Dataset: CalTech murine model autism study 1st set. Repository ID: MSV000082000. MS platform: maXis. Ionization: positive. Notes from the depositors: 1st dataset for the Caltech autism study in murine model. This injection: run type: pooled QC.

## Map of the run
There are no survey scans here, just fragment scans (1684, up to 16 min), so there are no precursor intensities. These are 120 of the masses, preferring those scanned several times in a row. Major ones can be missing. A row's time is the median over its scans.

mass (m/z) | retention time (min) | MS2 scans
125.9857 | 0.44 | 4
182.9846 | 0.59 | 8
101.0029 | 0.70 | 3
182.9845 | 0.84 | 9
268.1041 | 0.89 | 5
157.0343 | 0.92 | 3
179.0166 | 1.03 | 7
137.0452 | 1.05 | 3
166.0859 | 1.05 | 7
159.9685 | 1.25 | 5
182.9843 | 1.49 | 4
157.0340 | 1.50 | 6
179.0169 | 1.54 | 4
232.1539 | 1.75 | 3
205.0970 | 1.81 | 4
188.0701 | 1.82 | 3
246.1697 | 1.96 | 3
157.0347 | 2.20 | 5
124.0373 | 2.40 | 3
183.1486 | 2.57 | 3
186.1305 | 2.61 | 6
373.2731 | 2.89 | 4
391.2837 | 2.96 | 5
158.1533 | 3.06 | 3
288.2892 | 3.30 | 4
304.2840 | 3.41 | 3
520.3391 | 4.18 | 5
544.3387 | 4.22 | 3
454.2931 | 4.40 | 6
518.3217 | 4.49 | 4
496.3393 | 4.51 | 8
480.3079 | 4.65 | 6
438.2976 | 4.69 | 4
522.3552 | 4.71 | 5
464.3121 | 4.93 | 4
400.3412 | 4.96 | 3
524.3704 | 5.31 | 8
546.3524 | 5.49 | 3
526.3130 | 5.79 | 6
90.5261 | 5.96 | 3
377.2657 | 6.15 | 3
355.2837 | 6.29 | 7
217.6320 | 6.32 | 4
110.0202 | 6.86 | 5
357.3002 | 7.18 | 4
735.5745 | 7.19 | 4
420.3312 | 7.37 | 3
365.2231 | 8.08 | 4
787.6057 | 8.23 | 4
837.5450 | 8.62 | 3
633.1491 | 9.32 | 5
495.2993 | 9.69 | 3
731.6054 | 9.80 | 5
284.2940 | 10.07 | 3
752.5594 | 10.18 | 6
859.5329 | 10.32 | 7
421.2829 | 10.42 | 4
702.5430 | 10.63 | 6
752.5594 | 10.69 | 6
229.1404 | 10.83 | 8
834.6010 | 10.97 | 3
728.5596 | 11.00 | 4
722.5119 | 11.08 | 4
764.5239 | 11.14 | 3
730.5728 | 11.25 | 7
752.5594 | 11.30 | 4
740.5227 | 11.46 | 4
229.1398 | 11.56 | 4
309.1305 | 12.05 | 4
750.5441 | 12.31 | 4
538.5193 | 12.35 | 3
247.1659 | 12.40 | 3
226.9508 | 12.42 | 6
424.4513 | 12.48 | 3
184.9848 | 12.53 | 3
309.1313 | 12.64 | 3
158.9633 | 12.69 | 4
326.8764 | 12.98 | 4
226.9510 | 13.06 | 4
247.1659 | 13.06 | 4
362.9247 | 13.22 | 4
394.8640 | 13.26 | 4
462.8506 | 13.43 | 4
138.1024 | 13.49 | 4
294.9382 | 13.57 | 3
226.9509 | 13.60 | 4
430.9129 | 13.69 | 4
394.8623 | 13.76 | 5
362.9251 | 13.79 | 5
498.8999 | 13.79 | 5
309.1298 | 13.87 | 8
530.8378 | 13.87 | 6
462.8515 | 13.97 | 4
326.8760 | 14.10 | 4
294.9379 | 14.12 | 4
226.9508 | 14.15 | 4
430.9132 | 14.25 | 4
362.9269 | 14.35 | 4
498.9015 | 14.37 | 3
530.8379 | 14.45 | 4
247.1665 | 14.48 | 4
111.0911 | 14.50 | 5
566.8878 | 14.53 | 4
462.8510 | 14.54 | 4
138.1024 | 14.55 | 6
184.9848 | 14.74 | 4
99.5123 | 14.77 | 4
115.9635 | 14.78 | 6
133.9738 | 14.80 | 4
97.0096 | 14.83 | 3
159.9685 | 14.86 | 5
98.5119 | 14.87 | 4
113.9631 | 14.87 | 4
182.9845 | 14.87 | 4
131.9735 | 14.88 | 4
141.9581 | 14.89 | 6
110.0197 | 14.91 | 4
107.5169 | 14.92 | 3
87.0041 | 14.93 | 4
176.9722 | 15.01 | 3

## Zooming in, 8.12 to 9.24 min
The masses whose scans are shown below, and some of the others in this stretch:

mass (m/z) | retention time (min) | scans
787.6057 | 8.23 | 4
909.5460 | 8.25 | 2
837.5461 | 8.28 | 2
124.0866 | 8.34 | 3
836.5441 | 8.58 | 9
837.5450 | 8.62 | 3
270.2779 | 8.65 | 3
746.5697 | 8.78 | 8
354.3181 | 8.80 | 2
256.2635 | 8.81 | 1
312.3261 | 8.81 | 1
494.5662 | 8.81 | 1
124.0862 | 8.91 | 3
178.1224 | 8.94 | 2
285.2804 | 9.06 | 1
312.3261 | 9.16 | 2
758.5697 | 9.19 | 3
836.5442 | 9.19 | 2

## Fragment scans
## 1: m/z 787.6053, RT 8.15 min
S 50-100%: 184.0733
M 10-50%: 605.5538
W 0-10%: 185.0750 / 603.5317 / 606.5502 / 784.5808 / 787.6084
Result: The ion is C44H85NO8P+. Estimated probability 0.95. Likely class: Glycerophospholipids. The selected precursor is its M+1 isotope peak.

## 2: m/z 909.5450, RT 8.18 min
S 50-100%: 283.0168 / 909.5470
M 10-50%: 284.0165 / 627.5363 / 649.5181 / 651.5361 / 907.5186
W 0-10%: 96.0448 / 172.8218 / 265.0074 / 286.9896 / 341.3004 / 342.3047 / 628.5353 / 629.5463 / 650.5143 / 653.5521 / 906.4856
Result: Likely the lipid PI 38:4 (C47H83O13P, [M+Na]+). Estimated probability 0.75.
Annotated peaks: m/z 265.0074 C6H11NaO8P+; m/z 283.0168 C6H13NaO9P+; m/z 284.0165 C11H8O9+•; m/z 627.5363 C41H71O4+; m/z 653.5521 C43H73O4+; m/z 909.5470 C47H83NaO13P+ precursor

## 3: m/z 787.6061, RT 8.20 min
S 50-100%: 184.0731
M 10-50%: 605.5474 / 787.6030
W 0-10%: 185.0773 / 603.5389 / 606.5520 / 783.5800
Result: The ion is C44H85NO8P+. The selected precursor is its M+1 isotope peak. Estimated probability 0.95.

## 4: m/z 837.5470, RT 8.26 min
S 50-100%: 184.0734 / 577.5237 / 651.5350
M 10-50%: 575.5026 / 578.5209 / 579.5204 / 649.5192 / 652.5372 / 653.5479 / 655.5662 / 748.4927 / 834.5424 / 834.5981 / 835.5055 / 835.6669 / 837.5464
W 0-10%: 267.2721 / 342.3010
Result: Unassigned.

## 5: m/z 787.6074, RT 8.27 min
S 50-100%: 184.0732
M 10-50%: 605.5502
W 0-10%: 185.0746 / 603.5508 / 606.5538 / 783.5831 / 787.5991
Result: The ion is C44H85NO8P+. Estimated probability 0.92. Likely class: Glycerophospholipids. The selected precursor is its M+1 isotope peak.

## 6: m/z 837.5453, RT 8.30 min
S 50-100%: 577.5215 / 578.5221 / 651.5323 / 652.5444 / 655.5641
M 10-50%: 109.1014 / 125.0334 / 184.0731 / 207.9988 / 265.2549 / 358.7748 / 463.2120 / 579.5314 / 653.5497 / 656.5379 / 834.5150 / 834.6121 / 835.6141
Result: Likely the lipid PS 40:6 (C46H78NO10P, [M+H]+). The selected precursor is its M+1 isotope peak. Estimated probability 0.71.

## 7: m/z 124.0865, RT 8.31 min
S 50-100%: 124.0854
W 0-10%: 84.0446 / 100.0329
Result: Ion formula probably C6H10N3+. A better scan would help confirm this.

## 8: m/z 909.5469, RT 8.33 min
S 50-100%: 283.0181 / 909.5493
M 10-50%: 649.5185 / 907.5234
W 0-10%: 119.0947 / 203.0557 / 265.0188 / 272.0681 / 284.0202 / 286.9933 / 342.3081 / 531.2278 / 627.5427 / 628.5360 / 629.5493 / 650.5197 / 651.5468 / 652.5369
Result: Likely the lipid PI 38:4 (C47H83O13P, [M+Na]+). Estimated probability 0.75.
Annotated peaks: m/z 203.0557 C8H11O6+; m/z 283.0181 C6H13NaO9P+; m/z 531.2278 C23H41NaO10P+; m/z 909.5493 C47H83NaO13P+ precursor

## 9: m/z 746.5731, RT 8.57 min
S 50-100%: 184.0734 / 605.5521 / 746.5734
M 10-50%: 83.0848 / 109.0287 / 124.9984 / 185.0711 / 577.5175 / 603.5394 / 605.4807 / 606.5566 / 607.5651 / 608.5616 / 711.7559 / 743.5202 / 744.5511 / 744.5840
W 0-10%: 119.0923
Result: Neutral losses: C2H8NO4P to 605.5521. Small ions: 109.0287 C6H5O2+, 83.0848 C6H11+. Formula candidates: C41H81NO8P+ 0.15.

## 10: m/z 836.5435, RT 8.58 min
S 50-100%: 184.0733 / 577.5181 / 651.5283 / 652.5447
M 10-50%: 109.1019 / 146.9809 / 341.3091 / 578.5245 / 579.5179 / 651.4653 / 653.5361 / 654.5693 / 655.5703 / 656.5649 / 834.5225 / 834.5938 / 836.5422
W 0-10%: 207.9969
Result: Ion formula probably C46H79NO10P+. Estimated probability 0.82. Likely class: Glycerophospholipids. A better scan would help confirm this.
Annotated peaks: m/z 109.1019 C8H13+; m/z 184.0733 C5H15NO4P+; m/z 577.5181 C37H69O4+; m/z 836.5422 C46H79NO10P+ precursor

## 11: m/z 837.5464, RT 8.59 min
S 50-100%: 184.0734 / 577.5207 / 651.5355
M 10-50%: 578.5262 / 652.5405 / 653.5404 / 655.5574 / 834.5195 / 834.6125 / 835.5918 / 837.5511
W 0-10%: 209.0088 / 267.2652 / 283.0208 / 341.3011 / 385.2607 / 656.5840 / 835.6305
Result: The ion is C46H79NO10P+. The selected precursor is its M+1 isotope peak.

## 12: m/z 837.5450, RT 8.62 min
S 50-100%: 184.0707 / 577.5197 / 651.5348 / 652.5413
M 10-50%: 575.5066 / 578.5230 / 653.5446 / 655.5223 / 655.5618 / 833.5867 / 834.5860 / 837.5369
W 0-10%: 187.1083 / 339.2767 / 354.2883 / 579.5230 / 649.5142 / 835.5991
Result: [M+H]+ of PS 40:6, C46H78NO10P. The selected precursor is its M+1 isotope peak. Estimated probability 0.91.

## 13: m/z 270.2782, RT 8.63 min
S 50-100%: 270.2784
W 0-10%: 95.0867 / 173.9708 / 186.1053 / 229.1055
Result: Ion formula probably C17H36NO+. A better scan would help confirm this.

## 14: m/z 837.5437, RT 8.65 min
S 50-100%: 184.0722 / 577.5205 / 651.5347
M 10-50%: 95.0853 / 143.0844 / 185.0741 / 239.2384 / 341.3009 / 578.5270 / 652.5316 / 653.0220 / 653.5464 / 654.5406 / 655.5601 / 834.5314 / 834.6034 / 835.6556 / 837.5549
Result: [M+H]+ of PS 40:6, C46H78NO10P. The selected precursor is its M+1 isotope peak. Estimated probability 0.91.

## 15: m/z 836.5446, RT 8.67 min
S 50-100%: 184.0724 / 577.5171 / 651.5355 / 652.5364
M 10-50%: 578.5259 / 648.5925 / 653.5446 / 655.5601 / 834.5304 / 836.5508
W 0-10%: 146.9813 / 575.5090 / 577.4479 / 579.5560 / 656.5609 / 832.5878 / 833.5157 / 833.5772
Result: The ion is C46H79NO10P+.

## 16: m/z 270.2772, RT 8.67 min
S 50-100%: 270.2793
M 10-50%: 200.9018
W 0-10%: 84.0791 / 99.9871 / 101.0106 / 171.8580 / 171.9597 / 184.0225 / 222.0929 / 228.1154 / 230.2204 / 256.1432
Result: Ion formula probably C17H36NO+. A better scan would help confirm this.

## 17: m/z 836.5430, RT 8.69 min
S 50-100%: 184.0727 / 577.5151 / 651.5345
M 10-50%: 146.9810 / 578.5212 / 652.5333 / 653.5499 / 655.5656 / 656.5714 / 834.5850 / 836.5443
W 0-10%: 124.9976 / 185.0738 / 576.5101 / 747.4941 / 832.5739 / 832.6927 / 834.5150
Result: Likely the lipid PS 40:6 (C46H78NO10P, [M+H]+). A better scan would help confirm this. Estimated probability 0.79.
Annotated peaks: m/z 184.0727 C5H15NO4P+; m/z 577.5151 C37H69O4+; m/z 653.5499 C43H73O4+; m/z 655.5656 C43H75O4+; m/z 747.4941 C43H72O8P+ (loss of C3H7NO2); m/z 836.5443 C46H79NO10P+ precursor

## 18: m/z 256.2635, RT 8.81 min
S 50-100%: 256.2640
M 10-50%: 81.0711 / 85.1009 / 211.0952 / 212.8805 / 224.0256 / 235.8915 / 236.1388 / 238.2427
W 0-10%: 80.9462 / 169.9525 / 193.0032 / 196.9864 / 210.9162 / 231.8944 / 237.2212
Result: Ion formula probably C16H34NO+.

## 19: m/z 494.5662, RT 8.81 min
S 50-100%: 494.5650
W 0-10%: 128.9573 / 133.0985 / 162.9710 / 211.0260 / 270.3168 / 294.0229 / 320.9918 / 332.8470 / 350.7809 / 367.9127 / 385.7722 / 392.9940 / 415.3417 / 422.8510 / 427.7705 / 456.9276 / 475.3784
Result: Ion formula probably C34H72N+.

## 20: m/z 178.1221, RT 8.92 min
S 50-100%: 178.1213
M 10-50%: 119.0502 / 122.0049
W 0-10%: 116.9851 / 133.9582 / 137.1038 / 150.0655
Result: Ion formula probably C11H16NO+.

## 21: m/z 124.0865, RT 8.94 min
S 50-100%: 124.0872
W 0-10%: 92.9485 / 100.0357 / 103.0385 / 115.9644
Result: Ion formula probably C6H10N3+.

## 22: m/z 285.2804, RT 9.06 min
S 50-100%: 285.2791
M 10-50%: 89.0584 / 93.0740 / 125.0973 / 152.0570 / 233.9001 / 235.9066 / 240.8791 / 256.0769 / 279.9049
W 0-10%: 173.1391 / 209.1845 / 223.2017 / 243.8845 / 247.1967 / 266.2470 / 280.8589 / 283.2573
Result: Ion formula probably C18H37O2+. A better scan would help confirm this.

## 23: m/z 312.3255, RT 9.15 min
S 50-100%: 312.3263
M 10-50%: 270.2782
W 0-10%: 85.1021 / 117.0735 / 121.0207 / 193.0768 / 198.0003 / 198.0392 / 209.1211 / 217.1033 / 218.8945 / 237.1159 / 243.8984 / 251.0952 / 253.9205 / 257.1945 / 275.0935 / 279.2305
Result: Ion formula probably C20H42NO+.

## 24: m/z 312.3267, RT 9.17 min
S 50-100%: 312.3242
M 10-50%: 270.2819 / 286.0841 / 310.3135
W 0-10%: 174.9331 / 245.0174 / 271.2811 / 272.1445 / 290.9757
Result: Ion formula probably C20H42NO+. A better scan would help confirm this.

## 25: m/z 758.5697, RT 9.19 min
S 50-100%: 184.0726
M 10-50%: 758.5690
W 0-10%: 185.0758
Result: Tentatively the lipid PC 34:2 (C42H80NO8P, [M+H]+). Estimated probability 0.54.
Annotated peaks: m/z 184.0726 C5H15NO4P+; m/z 758.5690 C42H81NO8P+ precursor

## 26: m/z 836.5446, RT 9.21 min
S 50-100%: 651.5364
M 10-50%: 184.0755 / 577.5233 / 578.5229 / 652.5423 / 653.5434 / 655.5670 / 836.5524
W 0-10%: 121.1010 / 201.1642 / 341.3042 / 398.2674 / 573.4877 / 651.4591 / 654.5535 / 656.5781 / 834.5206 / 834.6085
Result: The ion is C46H79NO10P+. Estimated probability 0.98. Likely class: Glycerophospholipids.
Annotated peaks: m/z 121.1010 C9H13+; m/z 184.0755 C12H10NO+; m/z 201.1642 C15H21+; m/z 341.3042 C21H41O3+; m/z 573.4877 C37H65O4+; m/z 577.5233 C40H67NO+•; m/z 655.5670 C43H75O4+

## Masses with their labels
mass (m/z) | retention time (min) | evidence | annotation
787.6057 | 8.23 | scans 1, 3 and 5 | perhaps an isotope peak of C44H85NO8P+
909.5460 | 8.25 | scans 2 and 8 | likely PI 38:4, C47H83O13P [M+Na]+
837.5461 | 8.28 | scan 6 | perhaps an isotope peak of C46H79NO10P+
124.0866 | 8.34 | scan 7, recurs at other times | tentatively C6H10N3+ (perhaps background, or a peak's tail)
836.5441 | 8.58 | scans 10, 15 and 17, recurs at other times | likely PS 40:6, C46H78NO10P [M+H]+ (perhaps background, or a peak's tail)
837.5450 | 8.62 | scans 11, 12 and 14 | perhaps an isotope peak of C46H79NO10P+
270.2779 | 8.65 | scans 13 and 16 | tentatively C17H36NO+
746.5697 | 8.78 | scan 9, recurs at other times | unlabelled (perhaps background, or a peak's tail)
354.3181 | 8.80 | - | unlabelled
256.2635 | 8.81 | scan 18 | tentatively C16H34NO+
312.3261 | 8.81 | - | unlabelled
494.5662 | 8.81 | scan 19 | tentatively C34H72N+
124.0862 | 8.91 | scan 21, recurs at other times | tentatively C6H10N3+ (perhaps background, or a peak's tail)
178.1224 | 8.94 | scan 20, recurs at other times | tentatively C11H16NO+ (perhaps background, or a peak's tail)
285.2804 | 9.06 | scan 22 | tentatively C18H37O2+
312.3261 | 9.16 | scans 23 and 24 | tentatively C20H42NO+
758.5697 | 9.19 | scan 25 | tentatively PC 34:2, C42H80NO8P [M+H]+
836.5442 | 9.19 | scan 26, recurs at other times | C46H79NO10P+ (perhaps background, or a peak's tail)